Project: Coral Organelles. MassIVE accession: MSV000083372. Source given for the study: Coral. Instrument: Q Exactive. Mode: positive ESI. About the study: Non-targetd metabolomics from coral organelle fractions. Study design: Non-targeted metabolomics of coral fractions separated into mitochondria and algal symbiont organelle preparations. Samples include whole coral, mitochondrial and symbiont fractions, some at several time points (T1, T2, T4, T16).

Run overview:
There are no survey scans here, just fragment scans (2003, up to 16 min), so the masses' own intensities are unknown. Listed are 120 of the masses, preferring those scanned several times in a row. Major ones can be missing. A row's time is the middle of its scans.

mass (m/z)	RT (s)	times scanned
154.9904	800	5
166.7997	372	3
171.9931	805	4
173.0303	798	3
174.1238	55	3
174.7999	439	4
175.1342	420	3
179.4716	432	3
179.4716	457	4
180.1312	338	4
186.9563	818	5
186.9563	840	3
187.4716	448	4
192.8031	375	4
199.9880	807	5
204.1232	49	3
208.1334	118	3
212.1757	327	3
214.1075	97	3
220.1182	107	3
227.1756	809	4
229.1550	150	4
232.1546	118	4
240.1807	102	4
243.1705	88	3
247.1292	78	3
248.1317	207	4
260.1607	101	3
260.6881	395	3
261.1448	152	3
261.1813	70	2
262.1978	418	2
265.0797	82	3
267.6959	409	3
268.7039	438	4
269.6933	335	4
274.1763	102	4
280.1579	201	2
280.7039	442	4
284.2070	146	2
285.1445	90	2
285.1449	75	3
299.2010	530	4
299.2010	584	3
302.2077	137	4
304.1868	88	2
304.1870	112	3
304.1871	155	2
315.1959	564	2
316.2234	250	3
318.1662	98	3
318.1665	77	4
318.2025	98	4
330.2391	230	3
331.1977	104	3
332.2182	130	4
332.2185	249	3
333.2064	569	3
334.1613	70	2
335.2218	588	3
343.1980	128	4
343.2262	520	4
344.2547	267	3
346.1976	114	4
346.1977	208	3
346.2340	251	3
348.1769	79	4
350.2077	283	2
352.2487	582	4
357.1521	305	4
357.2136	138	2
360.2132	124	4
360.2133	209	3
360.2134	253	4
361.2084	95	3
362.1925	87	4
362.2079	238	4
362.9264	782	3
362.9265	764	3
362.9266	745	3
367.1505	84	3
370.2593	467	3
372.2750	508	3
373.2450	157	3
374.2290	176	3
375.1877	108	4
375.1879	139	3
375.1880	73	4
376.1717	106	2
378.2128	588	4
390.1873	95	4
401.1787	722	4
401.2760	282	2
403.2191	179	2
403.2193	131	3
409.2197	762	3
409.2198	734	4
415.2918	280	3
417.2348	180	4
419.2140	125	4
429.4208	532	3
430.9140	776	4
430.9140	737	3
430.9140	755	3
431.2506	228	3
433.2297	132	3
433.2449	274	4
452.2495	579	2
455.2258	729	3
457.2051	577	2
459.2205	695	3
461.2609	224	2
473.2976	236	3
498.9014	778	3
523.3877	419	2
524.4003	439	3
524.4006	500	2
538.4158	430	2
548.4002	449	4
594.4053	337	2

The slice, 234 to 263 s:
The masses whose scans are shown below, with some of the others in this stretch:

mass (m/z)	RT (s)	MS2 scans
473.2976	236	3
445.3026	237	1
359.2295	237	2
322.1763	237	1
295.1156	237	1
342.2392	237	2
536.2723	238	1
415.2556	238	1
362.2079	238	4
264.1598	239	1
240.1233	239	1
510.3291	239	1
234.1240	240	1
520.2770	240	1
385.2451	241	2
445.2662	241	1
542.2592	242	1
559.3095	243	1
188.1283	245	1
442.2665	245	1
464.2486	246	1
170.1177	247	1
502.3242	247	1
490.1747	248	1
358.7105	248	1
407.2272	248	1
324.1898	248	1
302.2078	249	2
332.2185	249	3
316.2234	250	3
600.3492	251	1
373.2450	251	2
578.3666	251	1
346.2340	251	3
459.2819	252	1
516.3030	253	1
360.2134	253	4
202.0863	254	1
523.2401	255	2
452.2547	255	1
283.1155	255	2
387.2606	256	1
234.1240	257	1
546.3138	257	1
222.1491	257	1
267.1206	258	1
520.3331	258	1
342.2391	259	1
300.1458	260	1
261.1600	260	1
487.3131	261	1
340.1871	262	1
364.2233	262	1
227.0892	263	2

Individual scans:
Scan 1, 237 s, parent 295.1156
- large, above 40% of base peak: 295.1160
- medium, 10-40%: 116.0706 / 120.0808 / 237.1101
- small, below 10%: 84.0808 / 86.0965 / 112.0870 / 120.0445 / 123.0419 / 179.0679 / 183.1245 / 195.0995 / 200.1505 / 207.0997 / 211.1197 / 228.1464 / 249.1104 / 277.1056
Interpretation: Mass differences fit H2O to 277.1056, CH2O2 to 249.1104. Low-mass fragments fit 120.0808 C8H10N+, 116.0706 C5H10NO2+, 112.0870 C5H10N3+, 86.0965 C5H12N+, 84.0808 C5H10N+. Commonly read as 120.0808 (phenylalanine immonium), 86.0965 (leucine or isoleucine immonium), 84.0808 (lysine or pipecolate immonium), though other structures fit. Tentative formulas, best first: C11H15N6O4+ 0.85. Top candidate: [M+H]+ of C11H14N6O4.

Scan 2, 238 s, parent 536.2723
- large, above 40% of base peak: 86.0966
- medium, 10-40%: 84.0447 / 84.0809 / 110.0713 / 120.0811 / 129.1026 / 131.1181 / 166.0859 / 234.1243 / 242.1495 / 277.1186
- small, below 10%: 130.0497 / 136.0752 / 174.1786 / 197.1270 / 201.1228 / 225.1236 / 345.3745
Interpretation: Ion formula probably C25H38N5O8+.

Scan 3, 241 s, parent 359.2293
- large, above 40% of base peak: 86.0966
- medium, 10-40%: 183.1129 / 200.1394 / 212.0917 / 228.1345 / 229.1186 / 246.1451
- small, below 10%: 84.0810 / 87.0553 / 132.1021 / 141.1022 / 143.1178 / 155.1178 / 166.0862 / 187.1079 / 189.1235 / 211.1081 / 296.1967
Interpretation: Tentatively Leu-Asn-Ile, CCC(C)C(NC(=O)C(CC(N)=O)NC(=O)C(N)CC(C)C)C(=O)O or a related isomer (C16H30N4O5, [M+H]+).
Possible structures for C16H30N4O5 [M+H]+ (probability): 17% Leu-Asn-Ile, CCC(C)C(NC(=O)C(CC(N)=O)NC(=O)C(N)CC(C)C)C(=O)O; 12% Ile-Asn-Ile, CCC(C)C(N)C(=O)NC(CC(N)=O)C(=O)NC(C(=O)O)C(C)CC; 7% Ile-Asn-Leu, CCC(C)C(N)C(=O)NC(CC(N)=O)C(=O)NC(CC(C)C)C(=O)O; 6% Leu-Asn-Leu, CC(C)CC(N)C(=O)NC(CC(N)=O)C(=O)NC(CC(C)C)C(=O)O; 58% something else

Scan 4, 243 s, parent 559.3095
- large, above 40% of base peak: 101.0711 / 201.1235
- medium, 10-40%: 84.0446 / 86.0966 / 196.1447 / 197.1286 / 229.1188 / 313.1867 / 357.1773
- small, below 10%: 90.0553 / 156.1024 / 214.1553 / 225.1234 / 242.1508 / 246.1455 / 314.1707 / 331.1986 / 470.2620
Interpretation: C24H43N6O9+; most likely C24H42N6O9 as [M+H]+. No structure assigned.
Possible structures for C24H42N6O9 [M+H]+ (probability): 10% CC(C)CC(NC(=O)C(N)CC(=O)O)C(=O)NC(CCC(N)=O)C(=O)NC(CC(C)C)C(=O)NC(C)C(=O)O (in silico); 90% something else

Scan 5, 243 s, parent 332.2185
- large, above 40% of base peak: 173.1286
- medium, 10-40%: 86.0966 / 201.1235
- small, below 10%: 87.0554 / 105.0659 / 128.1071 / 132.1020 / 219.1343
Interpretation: C15H30N3O5+; most likely C15H29N3O5 as [M+H]+. No structure assigned. Class: Carboxylic acids and derivatives.
Possible structures for C15H29N3O5 [M+H]+ (probability): 16% Ser-Ile-Ile, CCC(C)C(NC(=O)C(NC(=O)C(N)CO)C(C)CC)C(=O)O; 10% Ser-Ile-Leu, CCC(C)C(NC(=O)C(N)CO)C(=O)NC(CC(C)C)C(=O)O; 4% Ser-Leu-Leu, CC(C)CC(NC(=O)C(CC(C)C)NC(=O)C(N)CO)C(=O)O; 4% Ser-Leu-Ile, CCC(C)C(NC(=O)C(CC(C)C)NC(=O)C(N)CO)C(=O)O; 66% something else

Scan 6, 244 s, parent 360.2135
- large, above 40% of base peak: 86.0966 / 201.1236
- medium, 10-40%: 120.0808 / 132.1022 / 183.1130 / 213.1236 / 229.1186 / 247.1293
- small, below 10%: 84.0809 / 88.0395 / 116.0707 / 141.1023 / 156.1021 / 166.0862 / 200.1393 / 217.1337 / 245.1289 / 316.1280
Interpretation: C16H30N3O6+; most likely C16H29N3O6 as [M+H]+. No structure assigned.
Possible structures for C16H29N3O6 [M+H]+ (probability): 13% Ile-Asp-Ile, CCC(C)C(N)C(=O)NC(CC(=O)O)C(=O)NC(C(=O)O)C(C)CC; 8% Leu-Asp-Ile, CCC(C)C(NC(=O)C(CC(=O)O)NC(=O)C(N)CC(C)C)C(=O)O; 6% Ile-Asp-Leu, CCC(C)C(N)C(=O)NC(CC(=O)O)C(=O)NC(CC(C)C)C(=O)O; 6% Leu-Asp-Leu, CC(C)CC(N)C(=O)NC(CC(=O)O)C(=O)NC(CC(C)C)C(=O)O; 67% something else

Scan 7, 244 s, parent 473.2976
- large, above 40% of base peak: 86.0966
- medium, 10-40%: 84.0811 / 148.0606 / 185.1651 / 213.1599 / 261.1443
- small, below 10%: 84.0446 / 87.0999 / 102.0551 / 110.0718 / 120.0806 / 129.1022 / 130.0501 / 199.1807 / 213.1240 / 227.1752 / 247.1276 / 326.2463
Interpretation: C22H41N4O7+; most likely C22H40N4O7 as [M+H]+. No structure assigned.

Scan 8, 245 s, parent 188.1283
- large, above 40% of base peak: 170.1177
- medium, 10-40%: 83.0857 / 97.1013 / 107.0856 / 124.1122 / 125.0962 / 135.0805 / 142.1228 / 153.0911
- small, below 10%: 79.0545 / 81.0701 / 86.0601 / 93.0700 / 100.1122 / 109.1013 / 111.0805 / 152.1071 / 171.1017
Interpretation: Mass differences fit H2O to 170.1177, H2O + NH3 to 153.0911, CH2O2 to 142.1228, CH2O2 + H2O to 124.1122. [M+H]+ of C9H17NO3; best candidate, uncertain: 9-amino-9-oxononanoic acid, NC(=O)CCCCCCCC(=O)O. Class: Fatty Acyls.
Possible structures for C9H17NO3 [M+H]+ (probability): 53% 9-amino-9-oxononanoic acid, NC(=O)CCCCCCCC(=O)O; 7% 8-amino-7-oxononanoic acid, CC(N)C(=O)CCCCCC(=O)O; 5% 8-amino-2-methyl-8-oxooctanoic acid, CC(CCCCCC(N)=O)C(=O)O; 35% something else

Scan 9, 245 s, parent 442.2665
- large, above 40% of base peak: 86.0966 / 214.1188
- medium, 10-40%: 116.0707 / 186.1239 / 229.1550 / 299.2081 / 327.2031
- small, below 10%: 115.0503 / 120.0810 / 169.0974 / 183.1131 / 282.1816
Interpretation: C20H36N5O6+; most likely C20H35N5O6 as [M+H]+. No structure assigned.

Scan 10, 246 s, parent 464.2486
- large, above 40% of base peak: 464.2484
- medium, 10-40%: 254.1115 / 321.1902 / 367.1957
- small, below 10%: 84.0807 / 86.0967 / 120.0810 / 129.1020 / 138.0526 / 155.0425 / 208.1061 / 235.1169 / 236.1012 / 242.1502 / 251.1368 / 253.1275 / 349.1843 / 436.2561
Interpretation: Appears at about the same time as scan 9, and together they fit one molecule, C20H35N5O6, as [M+H]+ there and [M+Na]+ here. That would make the ion C20H35N5NaO6+.

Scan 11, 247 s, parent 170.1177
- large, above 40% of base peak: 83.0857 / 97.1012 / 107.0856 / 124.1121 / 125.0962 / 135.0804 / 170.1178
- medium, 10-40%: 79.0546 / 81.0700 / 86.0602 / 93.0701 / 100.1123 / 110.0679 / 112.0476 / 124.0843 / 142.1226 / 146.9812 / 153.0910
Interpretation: Appears at about the same time as scan 8, and together they fit one molecule, C9H17NO3, as [M+H]+ there and [M+H-H2O]+ here. That would make the ion C9H16NO2+.

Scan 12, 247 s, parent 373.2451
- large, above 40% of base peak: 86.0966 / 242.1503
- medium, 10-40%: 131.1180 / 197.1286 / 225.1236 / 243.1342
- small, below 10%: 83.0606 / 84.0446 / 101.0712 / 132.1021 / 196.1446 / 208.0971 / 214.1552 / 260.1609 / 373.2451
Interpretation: Tentatively Gln-Leu-Ile, CCC(C)C(NC(=O)C(CC(C)C)NC(=O)C(N)CCC(N)=O)C(=O)O or a related isomer (C17H32N4O5, [M+H]+). Class: Carboxylic acids and derivatives.

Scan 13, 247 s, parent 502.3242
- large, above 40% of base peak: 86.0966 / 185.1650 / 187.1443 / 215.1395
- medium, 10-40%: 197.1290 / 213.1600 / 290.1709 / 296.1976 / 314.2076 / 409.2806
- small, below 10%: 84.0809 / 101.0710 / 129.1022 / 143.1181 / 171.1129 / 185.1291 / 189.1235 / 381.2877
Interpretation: C23H44N5O7+; most likely C23H43N5O7 as [M+H]+. No structure assigned.

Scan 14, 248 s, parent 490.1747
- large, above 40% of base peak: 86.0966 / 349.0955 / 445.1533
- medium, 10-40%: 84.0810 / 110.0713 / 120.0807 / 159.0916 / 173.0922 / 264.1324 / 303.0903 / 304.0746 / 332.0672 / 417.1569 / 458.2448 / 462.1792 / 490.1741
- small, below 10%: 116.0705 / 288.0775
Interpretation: C24H29ClN3O6+; most likely C24H28ClN3O6 as [M+H]+. No structure assigned.

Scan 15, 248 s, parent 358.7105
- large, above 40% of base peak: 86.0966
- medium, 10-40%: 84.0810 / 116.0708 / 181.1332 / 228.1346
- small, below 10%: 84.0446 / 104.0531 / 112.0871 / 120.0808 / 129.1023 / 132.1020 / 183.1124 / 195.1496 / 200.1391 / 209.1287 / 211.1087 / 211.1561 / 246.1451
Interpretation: Low-mass fragments fit 132.1020 C6H14NO2+, 129.1023 C6H13N2O+, 116.0708 C5H10NO2+, 86.0966 C5H12N+, 84.0810 C5H10N+. Commonly read as 86.0966 (leucine or isoleucine immonium), though other structures fit.

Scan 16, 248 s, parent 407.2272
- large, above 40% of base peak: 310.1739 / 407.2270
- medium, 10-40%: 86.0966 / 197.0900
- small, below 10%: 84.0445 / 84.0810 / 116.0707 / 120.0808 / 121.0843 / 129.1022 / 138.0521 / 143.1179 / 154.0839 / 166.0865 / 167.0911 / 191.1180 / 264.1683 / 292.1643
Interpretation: C18H32N4NaO5+; most likely C18H32N4O5 as [M+Na]+. No structure assigned.

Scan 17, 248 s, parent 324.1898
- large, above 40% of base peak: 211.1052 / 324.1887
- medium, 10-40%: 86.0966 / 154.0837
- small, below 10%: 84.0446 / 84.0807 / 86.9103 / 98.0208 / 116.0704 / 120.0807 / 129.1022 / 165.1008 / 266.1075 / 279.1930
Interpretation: C14H27N3NaO4+; most likely C14H27N3O4 as [M+Na]+. No structure assigned.

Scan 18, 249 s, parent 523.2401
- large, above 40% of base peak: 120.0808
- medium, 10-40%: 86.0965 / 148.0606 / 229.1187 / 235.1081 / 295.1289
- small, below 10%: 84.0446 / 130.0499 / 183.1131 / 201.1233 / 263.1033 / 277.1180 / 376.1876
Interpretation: C24H35N4O9+; most likely C24H34N4O9 as [M+H]+. No structure assigned.
Possible structures for C24H34N4O9 [M+H]+ (probability): 15% CC(C)CC(N)C(=O)NC(CC(=O)O)C(=O)NC(Cc1ccccc1)C(=O)NC(CCC(=O)O)C(=O)O (in silico); 3% CCC(C)C(N)C(=O)NC(CC(=O)O)C(=O)NC(Cc1ccccc1)C(=O)NC(CCC(=O)O)C(=O)O (in silico); 82% something else

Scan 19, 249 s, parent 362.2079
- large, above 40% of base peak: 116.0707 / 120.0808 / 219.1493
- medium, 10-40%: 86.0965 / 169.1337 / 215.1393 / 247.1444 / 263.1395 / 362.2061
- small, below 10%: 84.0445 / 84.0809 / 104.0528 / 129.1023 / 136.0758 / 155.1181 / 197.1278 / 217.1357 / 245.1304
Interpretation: Tentatively Phe-Val-Pro, CC(C)C(NC(=O)C(N)Cc1ccccc1)C(=O)N1CCCC1C(=O)O or a related isomer (C19H27N3O4, [M+H]+). Class: Carboxylic acids and derivatives.
Possible structures for C19H27N3O4 [M+H]+ (probability): 9% Phe-Val-Pro, CC(C)C(NC(=O)C(N)Cc1ccccc1)C(=O)N1CCCC1C(=O)O; 7% Val-Phe-Pro, CC(C)C(N)C(=O)NC(Cc1ccccc1)C(=O)N1CCCC1C(=O)O; 84% something else

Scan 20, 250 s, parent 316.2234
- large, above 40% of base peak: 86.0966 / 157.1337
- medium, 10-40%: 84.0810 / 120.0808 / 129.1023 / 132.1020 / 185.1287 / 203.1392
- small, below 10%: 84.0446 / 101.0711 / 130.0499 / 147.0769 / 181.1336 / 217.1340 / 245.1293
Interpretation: C15H30N3O4+; most likely C15H29N3O4 as [M+H]+. No structure assigned.
Possible structures for C15H29N3O4 [M+H]+ (probability): 13% Leu-Ala-Leu, CC(C)CC(N)C(=O)NC(C)C(=O)NC(CC(C)C)C(=O)O; 87% something else

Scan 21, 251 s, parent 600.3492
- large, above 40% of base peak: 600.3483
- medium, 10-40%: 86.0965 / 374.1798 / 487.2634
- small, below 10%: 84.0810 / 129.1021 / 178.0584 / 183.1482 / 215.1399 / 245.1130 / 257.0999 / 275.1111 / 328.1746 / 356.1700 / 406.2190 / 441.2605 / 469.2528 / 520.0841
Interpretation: C28H47N7NaO6+; most likely C28H47N7O6 as [M+Na]+. No structure assigned. Class: Polypeptides.

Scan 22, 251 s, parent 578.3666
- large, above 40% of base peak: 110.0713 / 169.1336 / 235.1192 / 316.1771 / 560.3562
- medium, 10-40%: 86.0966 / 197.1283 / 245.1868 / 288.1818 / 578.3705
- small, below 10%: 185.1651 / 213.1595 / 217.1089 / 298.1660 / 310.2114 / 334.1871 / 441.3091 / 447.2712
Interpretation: Elutes with scan 21, and the two masses fit one molecule, C28H47N7O6, as [M+Na]+ there and [M+H]+ here. So this ion is probably C28H48N7O6+.

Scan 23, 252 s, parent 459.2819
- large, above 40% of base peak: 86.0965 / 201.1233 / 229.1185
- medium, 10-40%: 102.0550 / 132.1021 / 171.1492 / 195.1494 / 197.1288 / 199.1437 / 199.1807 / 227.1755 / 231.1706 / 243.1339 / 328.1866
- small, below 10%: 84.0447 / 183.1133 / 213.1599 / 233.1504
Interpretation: C21H39N4O7+; most likely C21H38N4O7 as [M+H]+. No structure assigned.

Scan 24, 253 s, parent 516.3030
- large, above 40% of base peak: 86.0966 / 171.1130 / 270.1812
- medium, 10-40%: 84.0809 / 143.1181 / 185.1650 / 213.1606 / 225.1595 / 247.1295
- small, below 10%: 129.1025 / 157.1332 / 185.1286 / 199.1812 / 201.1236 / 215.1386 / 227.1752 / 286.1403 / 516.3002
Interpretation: C23H42N5O8+; most likely C23H41N5O8 as [M+H]+. No structure assigned.

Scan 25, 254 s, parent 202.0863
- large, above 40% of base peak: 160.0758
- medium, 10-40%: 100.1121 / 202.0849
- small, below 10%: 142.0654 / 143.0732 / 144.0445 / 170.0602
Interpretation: Composition C12H12NO2+; not identified further. Class: Indoles and derivatives.

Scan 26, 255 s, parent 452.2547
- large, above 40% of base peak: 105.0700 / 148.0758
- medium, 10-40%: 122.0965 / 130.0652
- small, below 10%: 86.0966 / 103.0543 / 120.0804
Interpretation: Ion formula probably C26H34N3O4+.

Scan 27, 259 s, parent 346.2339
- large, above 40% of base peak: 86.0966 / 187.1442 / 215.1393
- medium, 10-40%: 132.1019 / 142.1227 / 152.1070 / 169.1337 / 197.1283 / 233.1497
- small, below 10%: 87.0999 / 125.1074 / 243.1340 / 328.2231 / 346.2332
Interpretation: C16H32N3O5+; most likely C16H31N3O5 as [M+H]+. No structure assigned.
Possible structures for C16H31N3O5 [M+H]+ (probability): 13% Thr-Ile-Ile, CCC(C)C(NC(=O)C(NC(=O)C(N)C(C)O)C(C)CC)C(=O)O; 7% Thr-Ile-Leu, CCC(C)C(NC(=O)C(N)C(C)O)C(=O)NC(CC(C)C)C(=O)O; 5% Thr-Leu-Ile, CCC(C)C(NC(=O)C(CC(C)C)NC(=O)C(N)C(C)O)C(=O)O; 75% something else

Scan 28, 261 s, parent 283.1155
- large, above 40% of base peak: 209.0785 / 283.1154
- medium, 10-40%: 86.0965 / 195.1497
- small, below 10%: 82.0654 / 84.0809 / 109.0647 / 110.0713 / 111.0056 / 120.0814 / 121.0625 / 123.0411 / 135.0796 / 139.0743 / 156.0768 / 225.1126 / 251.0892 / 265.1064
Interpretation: Low-mass fragments fit 156.0768 C6H10N3O2+, 110.0713 C5H8N3+, 109.0647 C7H9O+, 86.0965 C5H12N+, 82.0654 C5H8N+. Tentative formulas, best first: C10H15N6O4+ 0.73. Top candidate: [M+H]+ of C10H14N6O4.

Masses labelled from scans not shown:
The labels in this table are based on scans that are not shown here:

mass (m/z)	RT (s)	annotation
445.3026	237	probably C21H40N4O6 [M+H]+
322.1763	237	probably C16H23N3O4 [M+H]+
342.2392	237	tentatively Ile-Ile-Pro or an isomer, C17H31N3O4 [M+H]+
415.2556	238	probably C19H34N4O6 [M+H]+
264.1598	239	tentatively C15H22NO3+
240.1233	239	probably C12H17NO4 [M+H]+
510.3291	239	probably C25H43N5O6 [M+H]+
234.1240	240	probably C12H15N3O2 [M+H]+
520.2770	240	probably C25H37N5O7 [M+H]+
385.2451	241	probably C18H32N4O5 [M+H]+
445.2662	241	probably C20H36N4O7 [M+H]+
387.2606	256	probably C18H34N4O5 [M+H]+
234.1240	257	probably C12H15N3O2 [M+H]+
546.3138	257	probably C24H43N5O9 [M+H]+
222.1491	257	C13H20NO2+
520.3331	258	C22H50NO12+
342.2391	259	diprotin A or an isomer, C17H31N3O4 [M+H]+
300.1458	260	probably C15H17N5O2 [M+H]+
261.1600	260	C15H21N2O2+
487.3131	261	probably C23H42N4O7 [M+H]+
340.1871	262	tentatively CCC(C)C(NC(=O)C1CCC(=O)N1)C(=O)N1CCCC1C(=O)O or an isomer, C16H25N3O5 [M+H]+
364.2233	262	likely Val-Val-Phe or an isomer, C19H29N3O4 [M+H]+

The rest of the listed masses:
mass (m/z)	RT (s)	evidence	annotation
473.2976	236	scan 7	probably C22H40N4O7 [M+H]+
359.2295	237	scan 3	tentatively Leu-Asn-Ile or an isomer, C16H30N4O5 [M+H]+
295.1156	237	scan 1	unknown
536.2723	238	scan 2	tentatively C25H38N5O8+
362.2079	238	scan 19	tentatively Phe-Val-Pro or an isomer, C19H27N3O4 [M+H]+
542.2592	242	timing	probably [M+Na]+ of the molecule that gives 520.2770 (C25H37N5O7)
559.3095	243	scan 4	probably C24H42N6O9 [M+H]+
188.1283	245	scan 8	tentatively 9-amino-9-oxononanoic acid, C9H17NO3 [M+H]+
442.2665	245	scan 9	probably C20H35N5O6 [M+H]+
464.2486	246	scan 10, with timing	probably [M+Na]+ of the molecule that gives 442.2665 (C20H35N5O6)
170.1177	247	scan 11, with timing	probably [M+H-H2O]+ of the molecule that gives 188.1283 (tentatively 9-amino-9-oxononanoic acid)
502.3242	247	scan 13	probably C23H43N5O7 [M+H]+
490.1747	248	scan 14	probably C24H28ClN3O6 [M+H]+
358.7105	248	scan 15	unknown
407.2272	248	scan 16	probably C18H32N4O5 [M+Na]+
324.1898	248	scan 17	probably C14H27N3O4 [M+Na]+
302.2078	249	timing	probably [M+H]+ of the molecule that gives 324.1898 (C14H27N3O4)
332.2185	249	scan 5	probably C15H29N3O5 [M+H]+
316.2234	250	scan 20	probably C15H29N3O4 [M+H]+
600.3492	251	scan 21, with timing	probably [M+Na]+ of the molecule that gives 578.3666 (C28H47N7O6)
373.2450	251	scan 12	tentatively Gln-Leu-Ile or an isomer, C17H32N4O5 [M+H]+
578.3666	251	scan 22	probably C28H47N7O6 [M+H]+
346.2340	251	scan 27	probably C16H31N3O5 [M+H]+
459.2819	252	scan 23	probably C21H38N4O7 [M+H]+
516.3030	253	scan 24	probably C23H41N5O8 [M+H]+
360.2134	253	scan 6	probably C16H29N3O6 [M+H]+
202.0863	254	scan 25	C12H12NO2+
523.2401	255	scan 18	probably C24H34N4O9 [M+H]+
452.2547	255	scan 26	tentatively C26H34N3O4+
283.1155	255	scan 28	unknown
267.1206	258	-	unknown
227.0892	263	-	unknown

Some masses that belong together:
- At 240 s, 2 masses probably come from one molecule, C25H37N5O7: 520.2770 [M+H]+ and 542.2592 [M+Na]+.
- At 245 s, 2 masses probably come from one molecule, tentatively 9-amino-9-oxononanoic acid (C9H17NO3): 188.1283 [M+H]+ and 170.1177 [M+H-H2O]+.
- At 245 s, 2 masses probably come from one molecule, C20H35N5O6: 442.2665 [M+H]+ and 464.2486 [M+Na]+.
- At 248 s, 2 masses probably come from one molecule, C14H27N3O4: 324.1898 [M+Na]+ and 302.2078 [M+H]+.
- At 251 s, 2 masses probably come from one molecule, C28H47N7O6: 578.3666 [M+H]+ and 600.3492 [M+Na]+.